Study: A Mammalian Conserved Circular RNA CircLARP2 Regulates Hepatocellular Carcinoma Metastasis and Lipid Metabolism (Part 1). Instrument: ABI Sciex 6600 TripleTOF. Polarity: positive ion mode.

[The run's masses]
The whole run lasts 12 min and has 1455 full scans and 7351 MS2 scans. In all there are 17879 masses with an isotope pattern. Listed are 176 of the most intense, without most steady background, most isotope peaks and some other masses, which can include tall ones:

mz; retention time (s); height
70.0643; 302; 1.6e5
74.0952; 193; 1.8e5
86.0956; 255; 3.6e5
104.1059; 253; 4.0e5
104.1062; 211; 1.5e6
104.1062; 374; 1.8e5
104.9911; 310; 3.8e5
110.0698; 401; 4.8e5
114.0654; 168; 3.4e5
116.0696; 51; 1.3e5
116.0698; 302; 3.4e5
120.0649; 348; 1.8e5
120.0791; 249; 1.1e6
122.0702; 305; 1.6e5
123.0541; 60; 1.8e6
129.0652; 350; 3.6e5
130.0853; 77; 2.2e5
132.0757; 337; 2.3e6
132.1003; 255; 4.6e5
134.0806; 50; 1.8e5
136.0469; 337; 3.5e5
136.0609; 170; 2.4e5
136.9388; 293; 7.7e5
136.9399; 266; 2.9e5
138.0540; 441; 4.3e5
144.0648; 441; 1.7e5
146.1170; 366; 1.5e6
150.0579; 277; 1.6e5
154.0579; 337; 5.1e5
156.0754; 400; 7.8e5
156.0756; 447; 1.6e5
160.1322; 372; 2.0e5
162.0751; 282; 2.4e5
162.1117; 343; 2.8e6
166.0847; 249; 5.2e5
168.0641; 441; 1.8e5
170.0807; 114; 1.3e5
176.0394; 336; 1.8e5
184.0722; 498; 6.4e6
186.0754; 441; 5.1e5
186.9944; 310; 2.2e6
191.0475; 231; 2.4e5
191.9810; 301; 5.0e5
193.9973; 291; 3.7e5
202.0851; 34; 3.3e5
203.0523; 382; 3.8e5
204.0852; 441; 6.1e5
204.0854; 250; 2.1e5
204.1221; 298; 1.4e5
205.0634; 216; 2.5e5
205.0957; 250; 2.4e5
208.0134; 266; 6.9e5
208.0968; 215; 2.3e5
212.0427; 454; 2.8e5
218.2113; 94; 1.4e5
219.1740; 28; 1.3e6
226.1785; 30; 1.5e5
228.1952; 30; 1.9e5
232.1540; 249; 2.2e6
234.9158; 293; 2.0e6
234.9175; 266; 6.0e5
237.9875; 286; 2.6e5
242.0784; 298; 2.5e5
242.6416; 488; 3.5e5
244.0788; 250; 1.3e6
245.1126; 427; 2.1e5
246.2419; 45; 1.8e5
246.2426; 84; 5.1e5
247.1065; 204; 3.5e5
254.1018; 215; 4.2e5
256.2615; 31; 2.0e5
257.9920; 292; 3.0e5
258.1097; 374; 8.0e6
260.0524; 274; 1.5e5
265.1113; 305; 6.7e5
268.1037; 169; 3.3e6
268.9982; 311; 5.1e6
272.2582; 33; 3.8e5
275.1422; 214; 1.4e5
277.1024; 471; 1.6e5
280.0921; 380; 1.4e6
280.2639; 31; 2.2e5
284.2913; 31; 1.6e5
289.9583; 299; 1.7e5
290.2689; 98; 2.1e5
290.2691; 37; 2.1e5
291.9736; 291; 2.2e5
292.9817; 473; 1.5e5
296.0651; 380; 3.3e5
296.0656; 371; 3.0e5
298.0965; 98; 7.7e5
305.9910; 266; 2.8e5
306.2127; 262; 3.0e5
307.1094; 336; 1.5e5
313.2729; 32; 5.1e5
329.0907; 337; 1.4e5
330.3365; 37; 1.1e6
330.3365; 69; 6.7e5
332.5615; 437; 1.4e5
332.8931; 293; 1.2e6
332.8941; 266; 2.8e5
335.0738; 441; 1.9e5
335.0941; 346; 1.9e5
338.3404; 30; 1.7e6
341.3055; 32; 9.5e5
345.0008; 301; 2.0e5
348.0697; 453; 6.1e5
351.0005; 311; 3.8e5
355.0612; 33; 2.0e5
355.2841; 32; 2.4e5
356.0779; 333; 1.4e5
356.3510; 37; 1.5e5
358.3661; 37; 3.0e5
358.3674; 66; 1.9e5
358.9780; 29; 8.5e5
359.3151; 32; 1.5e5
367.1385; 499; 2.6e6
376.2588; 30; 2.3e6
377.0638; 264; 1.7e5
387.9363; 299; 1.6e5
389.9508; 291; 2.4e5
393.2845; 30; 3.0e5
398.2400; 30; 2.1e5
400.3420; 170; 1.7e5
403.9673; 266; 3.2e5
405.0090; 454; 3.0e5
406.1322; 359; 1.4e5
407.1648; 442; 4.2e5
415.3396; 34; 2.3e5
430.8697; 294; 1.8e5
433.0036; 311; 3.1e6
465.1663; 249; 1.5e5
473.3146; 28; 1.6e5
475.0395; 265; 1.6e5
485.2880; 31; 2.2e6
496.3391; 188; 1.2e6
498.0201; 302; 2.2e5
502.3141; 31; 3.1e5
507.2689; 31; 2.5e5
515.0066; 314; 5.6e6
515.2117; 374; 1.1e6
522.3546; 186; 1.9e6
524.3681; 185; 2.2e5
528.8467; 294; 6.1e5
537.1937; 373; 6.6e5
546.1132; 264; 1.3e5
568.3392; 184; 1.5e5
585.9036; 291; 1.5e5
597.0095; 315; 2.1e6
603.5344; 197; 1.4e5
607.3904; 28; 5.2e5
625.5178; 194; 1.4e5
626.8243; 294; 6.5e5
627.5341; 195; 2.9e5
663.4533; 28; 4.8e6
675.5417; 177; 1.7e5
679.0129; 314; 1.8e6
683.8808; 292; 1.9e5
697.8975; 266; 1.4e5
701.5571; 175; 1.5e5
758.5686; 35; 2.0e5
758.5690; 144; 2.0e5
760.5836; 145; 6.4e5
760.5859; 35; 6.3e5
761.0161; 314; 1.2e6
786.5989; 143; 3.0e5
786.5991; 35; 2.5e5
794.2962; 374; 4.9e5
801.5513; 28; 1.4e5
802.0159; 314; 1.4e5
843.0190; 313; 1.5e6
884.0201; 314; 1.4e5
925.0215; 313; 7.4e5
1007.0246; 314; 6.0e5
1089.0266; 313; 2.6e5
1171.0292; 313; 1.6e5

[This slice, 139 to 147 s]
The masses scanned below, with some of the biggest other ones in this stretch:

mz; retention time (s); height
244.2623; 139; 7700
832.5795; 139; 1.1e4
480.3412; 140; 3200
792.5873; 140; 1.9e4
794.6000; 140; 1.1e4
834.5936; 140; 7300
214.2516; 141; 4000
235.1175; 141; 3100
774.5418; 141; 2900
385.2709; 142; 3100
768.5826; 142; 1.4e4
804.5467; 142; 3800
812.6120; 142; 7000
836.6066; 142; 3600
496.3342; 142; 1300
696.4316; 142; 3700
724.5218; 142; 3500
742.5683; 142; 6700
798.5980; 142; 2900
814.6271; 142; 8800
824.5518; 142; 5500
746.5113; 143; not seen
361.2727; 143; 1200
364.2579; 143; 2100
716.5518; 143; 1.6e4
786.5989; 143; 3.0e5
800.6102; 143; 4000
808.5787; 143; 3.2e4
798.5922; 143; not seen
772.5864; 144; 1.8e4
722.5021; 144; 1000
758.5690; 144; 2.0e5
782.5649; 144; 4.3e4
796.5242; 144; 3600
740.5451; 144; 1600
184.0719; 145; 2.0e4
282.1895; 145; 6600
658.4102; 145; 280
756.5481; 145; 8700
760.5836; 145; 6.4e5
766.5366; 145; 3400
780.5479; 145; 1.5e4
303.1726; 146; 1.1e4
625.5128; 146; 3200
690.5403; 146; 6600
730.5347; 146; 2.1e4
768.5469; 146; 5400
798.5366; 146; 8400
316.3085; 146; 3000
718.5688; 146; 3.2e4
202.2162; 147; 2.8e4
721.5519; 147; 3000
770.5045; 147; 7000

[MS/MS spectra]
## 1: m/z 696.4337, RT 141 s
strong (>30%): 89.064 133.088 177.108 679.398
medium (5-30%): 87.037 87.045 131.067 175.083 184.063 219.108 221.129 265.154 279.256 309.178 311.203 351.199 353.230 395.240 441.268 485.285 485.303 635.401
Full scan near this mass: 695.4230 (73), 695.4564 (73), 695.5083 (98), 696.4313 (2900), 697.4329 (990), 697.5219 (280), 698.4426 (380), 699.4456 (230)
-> Tentative composition C30H66NO16+.

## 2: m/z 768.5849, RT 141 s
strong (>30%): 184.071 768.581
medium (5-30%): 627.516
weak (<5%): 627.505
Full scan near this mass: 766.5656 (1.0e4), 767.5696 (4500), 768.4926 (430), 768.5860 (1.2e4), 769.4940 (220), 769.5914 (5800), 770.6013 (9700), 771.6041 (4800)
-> Composition C44H83NO7P+; not identified further. A better scan would help confirm this.

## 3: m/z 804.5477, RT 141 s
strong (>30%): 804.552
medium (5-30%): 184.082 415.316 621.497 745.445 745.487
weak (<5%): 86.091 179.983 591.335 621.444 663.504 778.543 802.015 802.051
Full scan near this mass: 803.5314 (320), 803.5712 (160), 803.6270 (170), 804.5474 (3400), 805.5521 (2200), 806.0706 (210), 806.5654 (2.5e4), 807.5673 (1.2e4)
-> Tentative composition C46H79NO8P+. A better scan would help confirm this.

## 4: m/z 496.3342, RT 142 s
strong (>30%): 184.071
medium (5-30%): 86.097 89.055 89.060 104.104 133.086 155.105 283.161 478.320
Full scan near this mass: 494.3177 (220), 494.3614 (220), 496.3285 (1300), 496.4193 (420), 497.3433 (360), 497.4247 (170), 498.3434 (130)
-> Tentative composition C24H51NO7P+. A better scan would help confirm this.

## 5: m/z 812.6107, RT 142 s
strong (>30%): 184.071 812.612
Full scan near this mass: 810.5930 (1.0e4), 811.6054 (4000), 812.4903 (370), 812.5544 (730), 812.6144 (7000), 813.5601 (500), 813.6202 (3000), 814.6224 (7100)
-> Composition C46H87NO8P+; not identified further. A better scan would help confirm this.

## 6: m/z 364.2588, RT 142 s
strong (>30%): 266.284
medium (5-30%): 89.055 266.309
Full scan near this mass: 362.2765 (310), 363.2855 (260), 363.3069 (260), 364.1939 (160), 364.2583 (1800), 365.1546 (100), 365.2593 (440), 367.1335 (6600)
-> Tentative composition C18H39NO4P+. May be an in-source fragment. Confidence 0.86.
Fragment ions:
- 266.284 C18H36N+

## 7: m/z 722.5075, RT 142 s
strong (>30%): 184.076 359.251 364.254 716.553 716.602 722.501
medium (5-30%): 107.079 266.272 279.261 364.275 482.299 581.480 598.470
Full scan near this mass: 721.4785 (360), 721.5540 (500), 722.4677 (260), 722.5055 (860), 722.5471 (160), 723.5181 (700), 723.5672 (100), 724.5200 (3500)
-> Tentative composition C41H73NO7P+. Confidence 0.76. Likely class: Glycerophospholipids.
Fragment ions:
- 184.076 C12H10NO+
- 482.299 C26H45NO5P+

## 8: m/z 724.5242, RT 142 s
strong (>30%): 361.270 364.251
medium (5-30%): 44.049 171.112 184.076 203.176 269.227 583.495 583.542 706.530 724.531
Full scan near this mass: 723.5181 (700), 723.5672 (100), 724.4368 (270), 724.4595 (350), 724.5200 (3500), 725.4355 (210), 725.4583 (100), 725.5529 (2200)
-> Composition C41H75NO7P+; not identified further. Confidence 0.98. Likely class: Glycerophospholipids.
Fragment ions:
- 44.049 C2H6N+
- 184.076 C12H10NO+
- 269.227 C20H29+
- 361.270 C23H37O3+
- 583.542 C40H71O2+
- 724.531 C41H75NO7P+ (precursor)

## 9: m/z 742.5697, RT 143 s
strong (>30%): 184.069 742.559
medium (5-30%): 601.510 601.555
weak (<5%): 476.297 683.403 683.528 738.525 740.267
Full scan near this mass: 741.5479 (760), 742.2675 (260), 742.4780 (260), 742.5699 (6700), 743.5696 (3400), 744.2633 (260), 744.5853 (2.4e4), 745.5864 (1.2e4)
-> Composition C42H81NO7P+; not identified further. A better scan would help confirm this. Some main peaks are unassigned, so the spectrum may be mixed.

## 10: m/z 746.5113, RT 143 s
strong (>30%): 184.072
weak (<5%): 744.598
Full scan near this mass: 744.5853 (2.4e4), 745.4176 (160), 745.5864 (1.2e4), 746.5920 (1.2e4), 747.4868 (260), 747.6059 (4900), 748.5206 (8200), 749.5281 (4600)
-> The ion is best explained as C43H73NO7P+.
Fragment ions:
- 184.072 C5H15NO4P+

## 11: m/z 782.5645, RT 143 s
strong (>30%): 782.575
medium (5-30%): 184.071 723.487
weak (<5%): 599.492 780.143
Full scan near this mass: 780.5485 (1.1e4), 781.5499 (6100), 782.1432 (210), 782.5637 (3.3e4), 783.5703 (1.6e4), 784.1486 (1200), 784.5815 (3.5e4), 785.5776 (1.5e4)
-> Tentative composition C42H82NNaO8P+. Confidence 0.64.
Fragment ions:
- 723.487 C39H73NaO8P+

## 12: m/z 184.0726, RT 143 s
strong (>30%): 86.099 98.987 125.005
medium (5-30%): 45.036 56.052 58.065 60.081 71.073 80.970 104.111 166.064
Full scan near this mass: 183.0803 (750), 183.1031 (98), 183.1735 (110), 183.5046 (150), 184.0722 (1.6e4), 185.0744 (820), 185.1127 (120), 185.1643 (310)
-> Composition C5H15NO4P+; not identified further. A better scan would help confirm this. Some main peaks are unassigned, so the spectrum may be mixed.

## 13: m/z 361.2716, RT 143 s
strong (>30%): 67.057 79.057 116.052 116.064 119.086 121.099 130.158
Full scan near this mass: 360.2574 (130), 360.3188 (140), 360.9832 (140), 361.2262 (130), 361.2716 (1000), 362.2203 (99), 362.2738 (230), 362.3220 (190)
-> Tentative composition C23H37O3+. Some main peaks are unassigned, so the spectrum may be mixed.

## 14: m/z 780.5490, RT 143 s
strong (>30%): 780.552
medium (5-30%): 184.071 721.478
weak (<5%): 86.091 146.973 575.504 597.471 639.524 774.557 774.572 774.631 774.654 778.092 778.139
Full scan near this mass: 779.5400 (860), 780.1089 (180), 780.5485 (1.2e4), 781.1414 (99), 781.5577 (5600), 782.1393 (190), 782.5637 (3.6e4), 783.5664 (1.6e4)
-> Tentative composition C44H79NO8P+.

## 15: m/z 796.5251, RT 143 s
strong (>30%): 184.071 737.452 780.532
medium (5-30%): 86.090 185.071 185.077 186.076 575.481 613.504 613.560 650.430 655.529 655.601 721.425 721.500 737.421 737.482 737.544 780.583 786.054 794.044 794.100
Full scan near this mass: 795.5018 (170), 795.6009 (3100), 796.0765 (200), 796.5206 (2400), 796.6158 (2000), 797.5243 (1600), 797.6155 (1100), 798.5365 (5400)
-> Tentative composition C45H76NNaO7P+. This ion alone may not settle the call. Confidence 0.83. The spectrum may be mixed.
Fragment ions:
- 613.560 C41H73O3+
- 650.430 C38H62NNaO4P+
- 737.452 C42H67NaO7P+

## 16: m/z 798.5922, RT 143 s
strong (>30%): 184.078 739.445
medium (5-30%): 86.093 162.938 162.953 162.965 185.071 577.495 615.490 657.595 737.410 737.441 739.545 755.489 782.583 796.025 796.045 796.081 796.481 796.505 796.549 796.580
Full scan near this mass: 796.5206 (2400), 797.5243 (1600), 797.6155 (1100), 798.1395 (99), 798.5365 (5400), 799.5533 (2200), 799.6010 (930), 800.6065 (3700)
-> Tentative composition C45H85NO8P+. A better scan would help confirm this.

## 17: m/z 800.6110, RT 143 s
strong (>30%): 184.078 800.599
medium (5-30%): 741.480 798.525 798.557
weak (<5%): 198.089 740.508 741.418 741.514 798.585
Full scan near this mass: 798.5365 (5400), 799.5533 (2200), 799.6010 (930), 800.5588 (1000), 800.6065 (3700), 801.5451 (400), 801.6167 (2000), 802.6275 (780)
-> Tentative composition C45H87NO8P+. A better scan would help confirm this.

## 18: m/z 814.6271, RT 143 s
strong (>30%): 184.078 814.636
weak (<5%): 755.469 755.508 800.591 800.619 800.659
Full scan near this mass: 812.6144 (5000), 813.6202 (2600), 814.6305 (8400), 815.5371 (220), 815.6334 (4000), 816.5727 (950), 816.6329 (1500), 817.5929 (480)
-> Composition C46H89NO8P+; not identified further.

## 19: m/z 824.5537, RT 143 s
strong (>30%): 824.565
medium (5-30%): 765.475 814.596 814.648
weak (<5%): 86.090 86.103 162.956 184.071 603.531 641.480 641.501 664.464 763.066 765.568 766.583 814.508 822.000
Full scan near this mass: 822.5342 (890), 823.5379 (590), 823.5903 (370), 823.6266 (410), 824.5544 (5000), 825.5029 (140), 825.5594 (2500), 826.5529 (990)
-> Probably PC 36:2, C44H84NO8P, as [M+K]+. This ion alone may not settle the call. Confidence 0.70.
Fragment ions:
- 162.956 C2H5KO4P+
- 603.531 C39H71O4+
- 664.464 C33H72KNO7P+
- 765.475 C41H75KO8P+

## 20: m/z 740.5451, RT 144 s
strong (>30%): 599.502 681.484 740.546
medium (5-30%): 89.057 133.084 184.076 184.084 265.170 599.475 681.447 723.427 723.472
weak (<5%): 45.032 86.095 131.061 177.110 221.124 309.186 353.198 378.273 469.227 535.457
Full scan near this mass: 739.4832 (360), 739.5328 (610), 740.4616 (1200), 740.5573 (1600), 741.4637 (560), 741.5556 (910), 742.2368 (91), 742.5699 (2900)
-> Small ions: 86.095 C5H12N+, 45.032 C2H5O+.

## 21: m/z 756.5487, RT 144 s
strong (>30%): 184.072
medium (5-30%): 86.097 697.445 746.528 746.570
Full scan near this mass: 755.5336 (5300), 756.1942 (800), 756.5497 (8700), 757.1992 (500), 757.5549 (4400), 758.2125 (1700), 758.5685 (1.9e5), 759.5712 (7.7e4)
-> [M+H]+ of PC 34:3, C42H78NO8P (rule-based lipid annotation).
Fragment ions:
- 86.097 C5H12N+
- 184.072 C5H15NO4P+

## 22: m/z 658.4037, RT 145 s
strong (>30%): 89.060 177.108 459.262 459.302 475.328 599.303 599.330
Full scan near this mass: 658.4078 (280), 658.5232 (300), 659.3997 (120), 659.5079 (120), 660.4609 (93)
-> Composition C32H62NNaO9P+; not identified further. Confidence 0.98. Likely class: Glycerophospholipids. This ion alone may not settle the call. The spectrum may be mixed.
Fragment ions:
- 599.330 C29H53NaO9P+

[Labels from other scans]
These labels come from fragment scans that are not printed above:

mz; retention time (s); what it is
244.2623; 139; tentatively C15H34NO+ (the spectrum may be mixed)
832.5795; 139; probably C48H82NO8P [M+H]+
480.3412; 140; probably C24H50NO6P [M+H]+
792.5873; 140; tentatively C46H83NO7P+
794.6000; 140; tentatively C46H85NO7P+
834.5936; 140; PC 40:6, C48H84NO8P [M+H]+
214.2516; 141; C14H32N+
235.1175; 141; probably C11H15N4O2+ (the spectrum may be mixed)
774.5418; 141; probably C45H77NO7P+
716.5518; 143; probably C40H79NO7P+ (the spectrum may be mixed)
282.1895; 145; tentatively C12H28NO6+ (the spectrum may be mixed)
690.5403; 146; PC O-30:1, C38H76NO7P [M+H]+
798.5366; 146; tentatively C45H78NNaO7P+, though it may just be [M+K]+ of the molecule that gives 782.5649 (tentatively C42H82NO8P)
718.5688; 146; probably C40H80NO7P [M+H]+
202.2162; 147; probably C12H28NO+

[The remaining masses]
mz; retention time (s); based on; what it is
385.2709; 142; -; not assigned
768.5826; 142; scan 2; probably C44H83NO7P+
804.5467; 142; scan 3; tentatively C46H79NO8P+
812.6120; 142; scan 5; probably C46H87NO8P+
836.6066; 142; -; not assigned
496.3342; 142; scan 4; tentatively C24H51NO7P+
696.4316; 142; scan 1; tentatively C30H66NO16+
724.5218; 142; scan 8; C41H75NO7P+
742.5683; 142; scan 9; probably C42H81NO7P+ (the spectrum may be mixed)
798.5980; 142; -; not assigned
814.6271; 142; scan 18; probably C46H89NO8P+
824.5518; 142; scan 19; likely PC 36:2, C44H84NO8P [M+K]+
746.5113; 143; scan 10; C43H73NO7P+ (not in the survey scan, so doubtful)
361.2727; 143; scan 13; tentatively C23H37O3+ (the spectrum may be mixed)
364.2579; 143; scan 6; tentatively C18H39NO4P+
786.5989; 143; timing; probably [M+H]+ of the molecule that gives 824.5518 (likely PC 36:2)
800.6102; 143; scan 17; tentatively C45H87NO8P+
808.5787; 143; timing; probably [M+Na]+ of the molecule that gives 824.5518 (likely PC 36:2)
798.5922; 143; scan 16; tentatively C45H85NO8P+ (not in the survey scan, so doubtful)
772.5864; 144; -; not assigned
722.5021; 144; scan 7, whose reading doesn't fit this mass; not assigned
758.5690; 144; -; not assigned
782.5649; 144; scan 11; tentatively C42H82NNaO8P+, which with 760.5836 fits [M+Na]+ of C42H82NO8P
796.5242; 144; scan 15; tentatively C45H76NNaO7P+ (the spectrum may be mixed)
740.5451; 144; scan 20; not assigned
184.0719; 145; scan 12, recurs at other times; probably C5H15NO4P+ (the spectrum may be mixed) (perhaps background, or a peak's tail)
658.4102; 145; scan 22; probably C32H62NNaO9P+ (the spectrum may be mixed)
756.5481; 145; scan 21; PC 34:3, C42H78NO8P [M+H]+
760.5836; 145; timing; probably [M+H]+ of the molecule that gives 782.5649 (tentatively C42H82NO8P)
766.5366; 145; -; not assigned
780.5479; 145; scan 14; tentatively C44H79NO8P+
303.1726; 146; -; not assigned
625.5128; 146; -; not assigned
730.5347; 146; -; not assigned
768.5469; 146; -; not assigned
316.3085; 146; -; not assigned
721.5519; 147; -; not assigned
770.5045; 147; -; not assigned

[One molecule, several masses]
- At 142 s, 3 masses probably come from one molecule, likely PC 36:2 (C44H84NO8P): 824.5518 [M+K]+, 786.5989 [M+H]+ and 808.5787 [M+Na]+.
- At 144 s, 2 masses probably come from one molecule, C42H82NO8P: 782.5649 [M+Na]+ and 760.5836 [M+H]+.